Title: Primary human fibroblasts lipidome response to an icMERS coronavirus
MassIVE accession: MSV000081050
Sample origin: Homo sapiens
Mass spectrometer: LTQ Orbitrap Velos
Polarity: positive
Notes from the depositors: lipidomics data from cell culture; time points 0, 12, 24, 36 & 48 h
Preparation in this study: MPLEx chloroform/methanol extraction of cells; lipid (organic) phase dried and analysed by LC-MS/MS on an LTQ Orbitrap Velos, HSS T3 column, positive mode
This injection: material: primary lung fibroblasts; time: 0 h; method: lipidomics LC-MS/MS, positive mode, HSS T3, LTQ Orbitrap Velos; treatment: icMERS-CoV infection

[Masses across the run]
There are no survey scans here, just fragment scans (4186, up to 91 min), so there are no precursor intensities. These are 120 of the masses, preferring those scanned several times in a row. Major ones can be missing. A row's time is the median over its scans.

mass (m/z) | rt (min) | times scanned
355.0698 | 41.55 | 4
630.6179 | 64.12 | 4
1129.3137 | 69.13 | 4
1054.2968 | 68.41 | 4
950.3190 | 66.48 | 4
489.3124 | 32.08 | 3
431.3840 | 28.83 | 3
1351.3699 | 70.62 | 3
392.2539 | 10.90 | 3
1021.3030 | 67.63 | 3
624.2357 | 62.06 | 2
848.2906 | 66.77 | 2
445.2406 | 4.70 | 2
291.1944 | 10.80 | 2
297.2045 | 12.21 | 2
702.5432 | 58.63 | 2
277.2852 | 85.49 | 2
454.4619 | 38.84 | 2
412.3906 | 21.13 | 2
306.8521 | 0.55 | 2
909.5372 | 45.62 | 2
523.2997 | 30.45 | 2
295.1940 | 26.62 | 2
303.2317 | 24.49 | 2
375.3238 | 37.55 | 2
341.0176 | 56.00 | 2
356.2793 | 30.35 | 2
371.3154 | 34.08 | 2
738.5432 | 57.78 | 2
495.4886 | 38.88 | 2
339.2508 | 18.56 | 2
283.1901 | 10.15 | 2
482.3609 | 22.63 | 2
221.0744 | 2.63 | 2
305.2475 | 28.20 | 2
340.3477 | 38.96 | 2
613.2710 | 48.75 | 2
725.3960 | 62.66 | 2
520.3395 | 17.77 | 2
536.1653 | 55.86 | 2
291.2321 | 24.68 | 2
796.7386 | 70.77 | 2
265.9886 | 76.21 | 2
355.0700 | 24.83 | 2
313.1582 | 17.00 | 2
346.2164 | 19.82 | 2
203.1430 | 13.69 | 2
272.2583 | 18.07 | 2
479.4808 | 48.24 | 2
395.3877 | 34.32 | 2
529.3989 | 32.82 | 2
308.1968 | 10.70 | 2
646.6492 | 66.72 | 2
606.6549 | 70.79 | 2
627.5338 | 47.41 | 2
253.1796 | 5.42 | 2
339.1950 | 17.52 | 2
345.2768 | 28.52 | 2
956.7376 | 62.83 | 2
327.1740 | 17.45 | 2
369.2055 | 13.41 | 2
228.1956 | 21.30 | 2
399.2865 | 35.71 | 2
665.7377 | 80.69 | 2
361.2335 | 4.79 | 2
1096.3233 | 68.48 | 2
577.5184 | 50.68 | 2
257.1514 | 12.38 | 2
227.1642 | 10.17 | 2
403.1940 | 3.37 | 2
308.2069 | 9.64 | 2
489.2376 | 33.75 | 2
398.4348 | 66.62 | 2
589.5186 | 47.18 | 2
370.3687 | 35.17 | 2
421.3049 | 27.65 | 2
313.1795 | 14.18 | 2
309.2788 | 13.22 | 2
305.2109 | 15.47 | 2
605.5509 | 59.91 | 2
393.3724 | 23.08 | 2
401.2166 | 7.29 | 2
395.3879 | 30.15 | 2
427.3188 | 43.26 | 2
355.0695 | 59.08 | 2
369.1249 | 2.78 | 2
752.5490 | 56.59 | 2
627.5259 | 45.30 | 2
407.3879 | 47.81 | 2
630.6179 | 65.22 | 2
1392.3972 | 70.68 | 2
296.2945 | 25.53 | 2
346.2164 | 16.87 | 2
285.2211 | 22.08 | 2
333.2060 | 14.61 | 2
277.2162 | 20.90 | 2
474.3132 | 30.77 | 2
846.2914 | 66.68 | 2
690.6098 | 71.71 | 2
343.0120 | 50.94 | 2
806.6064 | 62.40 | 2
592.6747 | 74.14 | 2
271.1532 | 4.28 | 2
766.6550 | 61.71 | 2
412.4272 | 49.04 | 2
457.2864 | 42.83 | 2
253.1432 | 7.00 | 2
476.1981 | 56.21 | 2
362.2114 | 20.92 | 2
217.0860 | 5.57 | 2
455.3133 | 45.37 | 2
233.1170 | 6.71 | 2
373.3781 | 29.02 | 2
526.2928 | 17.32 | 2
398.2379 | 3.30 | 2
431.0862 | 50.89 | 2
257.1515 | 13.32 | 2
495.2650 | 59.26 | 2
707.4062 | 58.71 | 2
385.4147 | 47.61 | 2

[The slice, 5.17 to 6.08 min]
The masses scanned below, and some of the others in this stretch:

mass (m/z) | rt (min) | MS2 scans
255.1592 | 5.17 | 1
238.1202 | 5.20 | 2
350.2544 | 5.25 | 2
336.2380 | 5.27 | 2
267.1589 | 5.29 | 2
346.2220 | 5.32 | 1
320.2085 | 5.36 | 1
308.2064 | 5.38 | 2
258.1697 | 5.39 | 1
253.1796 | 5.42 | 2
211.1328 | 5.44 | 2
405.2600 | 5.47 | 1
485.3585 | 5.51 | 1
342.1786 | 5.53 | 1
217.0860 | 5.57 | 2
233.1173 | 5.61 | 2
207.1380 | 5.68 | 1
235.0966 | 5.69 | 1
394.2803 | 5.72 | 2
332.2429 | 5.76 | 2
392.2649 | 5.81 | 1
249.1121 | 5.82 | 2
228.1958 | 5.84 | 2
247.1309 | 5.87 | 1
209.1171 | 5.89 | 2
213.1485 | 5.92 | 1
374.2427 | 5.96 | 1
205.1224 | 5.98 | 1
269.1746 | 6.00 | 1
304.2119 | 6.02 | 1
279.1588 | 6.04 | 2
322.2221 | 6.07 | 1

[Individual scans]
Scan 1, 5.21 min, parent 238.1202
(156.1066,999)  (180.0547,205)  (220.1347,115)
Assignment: Candidate ion formulas, none certain: C9H21NO4P+ 0.34.

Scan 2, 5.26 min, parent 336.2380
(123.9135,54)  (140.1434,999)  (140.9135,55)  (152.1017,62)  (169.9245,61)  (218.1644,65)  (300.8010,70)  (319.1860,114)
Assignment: Candidate ion formulas, none certain: C16H34NO6+ 0.11. By mass alone: 140.1434 C9H18N+.

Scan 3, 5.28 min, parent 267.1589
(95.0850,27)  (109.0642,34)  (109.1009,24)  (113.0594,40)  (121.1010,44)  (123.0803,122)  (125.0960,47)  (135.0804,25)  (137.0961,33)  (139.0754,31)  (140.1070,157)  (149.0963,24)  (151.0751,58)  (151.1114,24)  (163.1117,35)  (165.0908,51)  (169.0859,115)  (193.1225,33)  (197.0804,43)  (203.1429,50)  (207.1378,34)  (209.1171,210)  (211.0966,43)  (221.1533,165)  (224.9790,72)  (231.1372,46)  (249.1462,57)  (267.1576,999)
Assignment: Ion C15H23O4+, likely [M+H]+ of C15H22O4; structure open.
Fragment ions:
267.1576 C15H23O4+ (precursor)
231.1372 C15H19O2+ (2 H2O lost)
221.1533 C14H21O2+ (CH2O2 lost)
211.0966 C11H15O4+ (C4H8 lost)
209.1171 C12H17O3+ (C3H6O lost)
207.1378 C13H19O2+ (C2H4O2 lost)
203.1429 C14H19O+ (CH2O2 + H2O lost)
197.0804 C10H13O4+ (C5H10 lost)
193.1225 C12H17O2+ (C3H6O2 lost)
169.0859 C9H13O3+ (C6H10O lost)
165.0908 C10H13O2+ (C5H10O2 lost)
163.1117 C11H15O+ (C4H8O3 lost)
151.1114 C10H15O+ (C5H8O3 lost)
151.0751 C9H11O2+ (C6H12O2 lost)
149.0963 C10H13O+ (C5H10O3 lost)
139.0754 C8H11O2+ (C7H12O2 lost)
137.0961 C9H13O+ (C6H10O3 lost)
135.0804 C9H11O+ (C6H12O3 lost)
125.0960 C8H13O+ (C7H10O3 lost)
123.0803 C8H11O+ (C7H12O3 lost)
121.1010 C9H13+ (C6H10O4 lost)
113.0594 C6H9O2+ (C9H14O2 lost)
109.1009 C8H13+ (C7H10O4 lost)
109.0642 C7H9O+ (C8H14O3 lost)
95.0850 C7H11+ (C8H12O4 lost)

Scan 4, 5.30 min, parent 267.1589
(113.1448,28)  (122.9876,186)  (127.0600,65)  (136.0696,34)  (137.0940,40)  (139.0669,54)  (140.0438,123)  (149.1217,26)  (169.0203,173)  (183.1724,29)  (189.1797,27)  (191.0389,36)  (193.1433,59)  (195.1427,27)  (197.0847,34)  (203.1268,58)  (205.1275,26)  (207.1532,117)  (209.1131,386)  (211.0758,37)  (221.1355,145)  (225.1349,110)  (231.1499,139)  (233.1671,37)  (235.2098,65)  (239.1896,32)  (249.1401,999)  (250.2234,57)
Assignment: Composition C15H23O4+; not identified further. This scan alone may not settle the call. Some main peaks are unassigned, so the spectrum may be mixed.

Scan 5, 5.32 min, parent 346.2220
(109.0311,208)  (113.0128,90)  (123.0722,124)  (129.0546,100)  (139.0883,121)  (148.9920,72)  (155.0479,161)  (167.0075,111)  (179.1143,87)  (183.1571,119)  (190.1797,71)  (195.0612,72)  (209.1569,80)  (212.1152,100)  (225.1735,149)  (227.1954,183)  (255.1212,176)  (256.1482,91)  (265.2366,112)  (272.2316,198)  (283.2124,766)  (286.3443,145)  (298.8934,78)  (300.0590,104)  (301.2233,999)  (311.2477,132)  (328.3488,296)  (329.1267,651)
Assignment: Tentative composition C17H32NO6+. Some main peaks are unassigned, so the spectrum may be mixed.

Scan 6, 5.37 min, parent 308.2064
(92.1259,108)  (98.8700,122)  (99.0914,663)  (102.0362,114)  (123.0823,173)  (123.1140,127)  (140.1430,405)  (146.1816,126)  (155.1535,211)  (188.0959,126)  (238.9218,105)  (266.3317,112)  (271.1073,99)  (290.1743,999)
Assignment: By mass alone: 140.1430 C9H18N+, 99.0914 C5H11N2+.

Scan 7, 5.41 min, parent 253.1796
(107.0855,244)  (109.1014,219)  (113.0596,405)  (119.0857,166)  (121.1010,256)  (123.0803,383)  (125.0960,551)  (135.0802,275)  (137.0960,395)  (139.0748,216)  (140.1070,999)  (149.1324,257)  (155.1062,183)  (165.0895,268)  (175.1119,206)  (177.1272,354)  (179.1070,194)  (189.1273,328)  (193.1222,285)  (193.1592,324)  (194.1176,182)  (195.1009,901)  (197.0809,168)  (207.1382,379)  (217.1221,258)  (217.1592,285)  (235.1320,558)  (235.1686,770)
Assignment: Ion C15H25O3+, likely [M+H]+ of C15H24O3; structure open.
Fragment ions:
235.1686 C15H23O2+ (H2O lost)
217.1592 C15H21O+ (2 H2O lost)
207.1382 C13H19O2+ (C2H6O lost)
195.1009 C11H15O3+ (C4H10 lost)
193.1592 C13H21O+ (C2H4O2 lost)
193.1222 C12H17O2+ (C3H8O lost)
189.1273 C13H17O+
179.1070 C11H15O2+ (C4H10O lost)
177.1272 C12H17O+ (C3H8O2 lost)
175.1119 C12H15O+
155.1062 C9H15O2+ (C6H10O lost)
149.1324 C11H17+ (C4H8O3 lost)
139.0748 C8H11O2+ (C7H14O lost)
137.0960 C9H13O+ (C6H12O2 lost)
135.0802 C9H11O+ (C6H14O2 lost)
125.0960 C8H13O+ (C7H12O2 lost)
123.0803 C8H11O+ (C7H14O2 lost)
121.1010 C9H13+ (C6H12O3 lost)
119.0857 C9H11+ (C6H14O3 lost)
113.0596 C6H9O2+ (C9H16O lost)
109.1014 C8H13+ (C7H12O3 lost)
107.0855 C8H11+ (C7H14O3 lost)

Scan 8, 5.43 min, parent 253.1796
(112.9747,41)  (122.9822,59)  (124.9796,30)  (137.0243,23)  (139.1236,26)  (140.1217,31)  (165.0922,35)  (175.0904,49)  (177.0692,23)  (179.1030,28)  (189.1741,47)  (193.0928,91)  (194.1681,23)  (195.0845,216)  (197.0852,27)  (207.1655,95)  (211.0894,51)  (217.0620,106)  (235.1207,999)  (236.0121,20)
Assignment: Composition C15H25O3+; not identified further. This scan alone may not settle the call. Some main peaks are unassigned, so the spectrum may be mixed.

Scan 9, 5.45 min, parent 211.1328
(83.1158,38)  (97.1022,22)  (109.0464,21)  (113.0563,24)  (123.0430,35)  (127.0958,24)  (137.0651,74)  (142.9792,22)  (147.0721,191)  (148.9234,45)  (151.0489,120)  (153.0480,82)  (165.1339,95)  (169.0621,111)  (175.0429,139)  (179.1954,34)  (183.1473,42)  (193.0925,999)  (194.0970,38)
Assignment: Composition C12H19O3+; not identified further. This scan alone may not settle the call. Some main peaks are unassigned, so the spectrum may be mixed.

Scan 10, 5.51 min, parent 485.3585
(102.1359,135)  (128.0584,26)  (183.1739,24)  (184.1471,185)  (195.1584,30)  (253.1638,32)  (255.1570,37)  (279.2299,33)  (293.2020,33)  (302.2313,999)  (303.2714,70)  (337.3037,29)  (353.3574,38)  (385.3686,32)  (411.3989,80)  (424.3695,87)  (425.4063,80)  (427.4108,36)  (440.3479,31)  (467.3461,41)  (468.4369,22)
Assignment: Tentatively CC1(C)CC(OC(=O)CCC(=O)OC2CC(C)(C)N(CCO)C(C)(C)C2)CC(C)(C)N1CCO (C26H48N2O6, [M+H]+). This scan alone may not settle the call.
Chance of each structure for C26H48N2O6 [M+H]+:
CC1(C)CC(OC(=O)CCC(=O)OC2CC(C)(C)N(CCO)C(C)(C)C2)CC(C)(C)N1CCO, p=0.67
CCON1C(C)(C)CC(OC(=O)CCC(=O)OC2CC(C)(C)N(OCC)C(C)(C)C2)CC1(C)C, p=0.04
none of these, p=0.29
Fragment ions:
467.3461 C26H47N2O5+ (H2O lost)
302.2313 C16H32NO4+ (C10H17NO2 lost)

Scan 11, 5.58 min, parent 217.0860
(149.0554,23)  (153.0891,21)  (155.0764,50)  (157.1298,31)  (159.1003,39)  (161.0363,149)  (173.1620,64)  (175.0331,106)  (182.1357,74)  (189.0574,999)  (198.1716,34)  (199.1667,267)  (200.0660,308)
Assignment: Composition C13H13O3+; not identified further. This scan alone may not settle the call. Some main peaks are unassigned, so the spectrum may be mixed.

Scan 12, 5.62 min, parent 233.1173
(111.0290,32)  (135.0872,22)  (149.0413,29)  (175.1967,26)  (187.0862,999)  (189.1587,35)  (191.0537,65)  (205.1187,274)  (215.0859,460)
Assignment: Composition C14H17O3+; not identified further. This scan alone may not settle the call. Some main peaks are unassigned, so the spectrum may be mixed.

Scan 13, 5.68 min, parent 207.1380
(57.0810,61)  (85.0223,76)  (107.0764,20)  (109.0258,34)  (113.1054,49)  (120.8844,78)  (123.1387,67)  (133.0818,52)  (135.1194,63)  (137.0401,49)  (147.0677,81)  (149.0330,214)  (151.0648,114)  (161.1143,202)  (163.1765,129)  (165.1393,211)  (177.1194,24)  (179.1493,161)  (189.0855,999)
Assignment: Composition C13H19O2+; not identified further. This scan alone may not settle the call. Some main peaks are unassigned, so the spectrum may be mixed.

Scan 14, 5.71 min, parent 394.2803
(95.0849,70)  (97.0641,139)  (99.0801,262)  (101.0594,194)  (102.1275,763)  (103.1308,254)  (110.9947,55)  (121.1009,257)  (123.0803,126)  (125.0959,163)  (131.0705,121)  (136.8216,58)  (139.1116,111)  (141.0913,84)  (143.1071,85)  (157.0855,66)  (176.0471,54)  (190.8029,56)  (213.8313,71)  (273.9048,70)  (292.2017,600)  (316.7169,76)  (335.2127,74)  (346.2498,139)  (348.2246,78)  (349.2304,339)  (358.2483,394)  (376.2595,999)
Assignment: By mass alone: 143.1071 C8H15O2+, 141.0913 C8H13O2+, 139.1116 C9H15O+, 131.0705 C6H11O3+, 125.0959 C8H13O+, 123.0803 C8H11O+, 121.1009 C9H13+, 102.1275 C6H16N+, 101.0594 C5H9O2+, 99.0801 C6H11O+, 95.0849 C7H11+.

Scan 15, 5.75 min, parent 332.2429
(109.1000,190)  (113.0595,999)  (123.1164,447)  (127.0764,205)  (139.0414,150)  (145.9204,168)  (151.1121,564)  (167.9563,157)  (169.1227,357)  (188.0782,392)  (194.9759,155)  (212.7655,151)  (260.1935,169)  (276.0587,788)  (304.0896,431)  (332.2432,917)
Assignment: By mass alone: 169.1227 C10H17O2+, 123.1164 C9H15+, 113.0595 C6H9O2+.

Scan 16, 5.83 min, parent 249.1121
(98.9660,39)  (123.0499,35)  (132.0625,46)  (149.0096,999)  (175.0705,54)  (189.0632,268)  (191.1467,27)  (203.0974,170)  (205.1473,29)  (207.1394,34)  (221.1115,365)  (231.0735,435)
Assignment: Composition C14H17O4+; not identified further. This scan alone may not settle the call. Some main peaks are unassigned, so the spectrum may be mixed.

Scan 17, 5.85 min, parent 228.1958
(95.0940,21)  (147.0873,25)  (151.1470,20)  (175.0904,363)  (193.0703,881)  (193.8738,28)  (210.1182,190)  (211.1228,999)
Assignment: Tentative composition C13H26NO2+. This scan alone may not settle the call. Some main peaks are unassigned, so the spectrum may be mixed.

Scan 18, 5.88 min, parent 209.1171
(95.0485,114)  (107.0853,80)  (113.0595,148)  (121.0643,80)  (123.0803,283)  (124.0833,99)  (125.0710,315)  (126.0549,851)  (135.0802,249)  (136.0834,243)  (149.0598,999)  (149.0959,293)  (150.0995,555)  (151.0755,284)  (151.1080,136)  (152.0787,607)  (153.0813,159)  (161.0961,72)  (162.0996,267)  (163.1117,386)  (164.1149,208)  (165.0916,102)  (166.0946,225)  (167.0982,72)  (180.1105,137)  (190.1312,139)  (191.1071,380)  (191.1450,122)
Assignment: Tentative composition C12H17O3+. May be an in-source fragment.

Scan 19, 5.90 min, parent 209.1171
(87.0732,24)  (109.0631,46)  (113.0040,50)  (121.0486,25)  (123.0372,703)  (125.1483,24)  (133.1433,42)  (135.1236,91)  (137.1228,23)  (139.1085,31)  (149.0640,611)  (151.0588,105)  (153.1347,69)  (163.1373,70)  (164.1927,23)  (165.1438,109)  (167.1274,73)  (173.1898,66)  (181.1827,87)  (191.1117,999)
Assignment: Composition C12H17O3+; not identified further. This scan alone may not settle the call. Some main peaks are unassigned, so the spectrum may be mixed.

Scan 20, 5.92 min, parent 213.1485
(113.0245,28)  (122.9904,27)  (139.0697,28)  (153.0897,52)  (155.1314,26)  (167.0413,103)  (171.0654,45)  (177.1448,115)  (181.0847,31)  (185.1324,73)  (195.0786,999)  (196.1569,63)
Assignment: Composition C12H21O3+; not identified further. This scan alone may not settle the call. Some main peaks are unassigned, so the spectrum may be mixed.

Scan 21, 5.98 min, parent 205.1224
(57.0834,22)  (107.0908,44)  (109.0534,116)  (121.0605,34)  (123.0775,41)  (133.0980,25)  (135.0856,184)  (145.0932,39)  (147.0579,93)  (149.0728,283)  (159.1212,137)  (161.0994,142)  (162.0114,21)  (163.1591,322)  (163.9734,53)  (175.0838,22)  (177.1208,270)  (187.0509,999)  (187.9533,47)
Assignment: Composition C13H17O2+; not identified further. This scan alone may not settle the call. Some main peaks are unassigned, so the spectrum may be mixed.

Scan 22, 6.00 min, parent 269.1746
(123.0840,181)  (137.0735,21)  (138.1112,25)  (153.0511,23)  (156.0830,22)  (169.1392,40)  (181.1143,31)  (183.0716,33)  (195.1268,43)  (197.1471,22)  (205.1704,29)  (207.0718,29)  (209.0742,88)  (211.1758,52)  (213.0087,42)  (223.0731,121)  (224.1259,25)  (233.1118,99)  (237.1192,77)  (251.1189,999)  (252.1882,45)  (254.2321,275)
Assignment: Tentative composition C15H25O4+. This scan alone may not settle the call. Some main peaks are unassigned, so the spectrum may be mixed.

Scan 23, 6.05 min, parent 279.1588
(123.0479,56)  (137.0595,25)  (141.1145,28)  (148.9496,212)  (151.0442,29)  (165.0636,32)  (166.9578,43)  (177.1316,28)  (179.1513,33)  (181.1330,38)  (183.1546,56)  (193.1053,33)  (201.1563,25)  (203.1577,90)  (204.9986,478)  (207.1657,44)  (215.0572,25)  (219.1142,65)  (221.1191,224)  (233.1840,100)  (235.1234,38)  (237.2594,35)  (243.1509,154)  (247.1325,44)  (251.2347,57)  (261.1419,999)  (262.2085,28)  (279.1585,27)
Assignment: Composition C16H23O4+; not identified further. This scan alone may not settle the call. Some main peaks are unassigned, so the spectrum may be mixed.

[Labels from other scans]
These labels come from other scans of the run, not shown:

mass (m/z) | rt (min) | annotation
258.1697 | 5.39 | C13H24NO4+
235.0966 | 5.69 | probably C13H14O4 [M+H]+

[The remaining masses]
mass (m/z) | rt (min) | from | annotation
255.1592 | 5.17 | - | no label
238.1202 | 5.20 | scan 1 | no label
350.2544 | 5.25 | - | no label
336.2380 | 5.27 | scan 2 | no label
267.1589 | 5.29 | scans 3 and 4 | probably C15H22O4 [M+H]+
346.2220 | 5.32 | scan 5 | tentatively C17H32NO6+ (the spectrum may be mixed)
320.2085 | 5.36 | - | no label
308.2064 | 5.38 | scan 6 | no label
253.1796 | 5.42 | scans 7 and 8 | probably C15H24O3 [M+H]+
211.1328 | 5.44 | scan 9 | probably C12H19O3+ (the spectrum may be mixed)
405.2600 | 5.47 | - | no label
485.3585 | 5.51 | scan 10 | tentatively CC1(C)CC(OC(=O)CCC(=O)OC2CC(C)(C)N(CCO)C(C)(C)C2)CC(C)(C)N1CCO, C26H48N2O6 [M+H]+, usually a lab contaminant
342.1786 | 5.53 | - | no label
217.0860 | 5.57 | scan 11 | probably C13H13O3+ (the spectrum may be mixed)
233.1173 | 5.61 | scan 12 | probably C14H17O3+ (the spectrum may be mixed)
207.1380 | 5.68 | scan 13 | probably C13H19O2+ (the spectrum may be mixed)
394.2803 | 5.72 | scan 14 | no label
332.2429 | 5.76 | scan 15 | no label
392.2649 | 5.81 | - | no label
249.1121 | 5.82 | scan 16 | probably C14H17O4+ (the spectrum may be mixed)
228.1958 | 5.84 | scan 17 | tentatively C13H26NO2+ (the spectrum may be mixed)
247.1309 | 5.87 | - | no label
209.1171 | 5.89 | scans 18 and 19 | tentatively C12H17O3+
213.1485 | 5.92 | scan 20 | probably C12H21O3+ (the spectrum may be mixed)
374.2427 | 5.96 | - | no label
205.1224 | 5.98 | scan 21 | probably C13H17O2+ (the spectrum may be mixed)
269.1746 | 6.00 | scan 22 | tentatively C15H25O4+ (the spectrum may be mixed)
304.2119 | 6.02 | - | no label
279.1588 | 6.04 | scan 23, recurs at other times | probably C16H23O4+ (the spectrum may be mixed) (perhaps background, or a peak's tail)
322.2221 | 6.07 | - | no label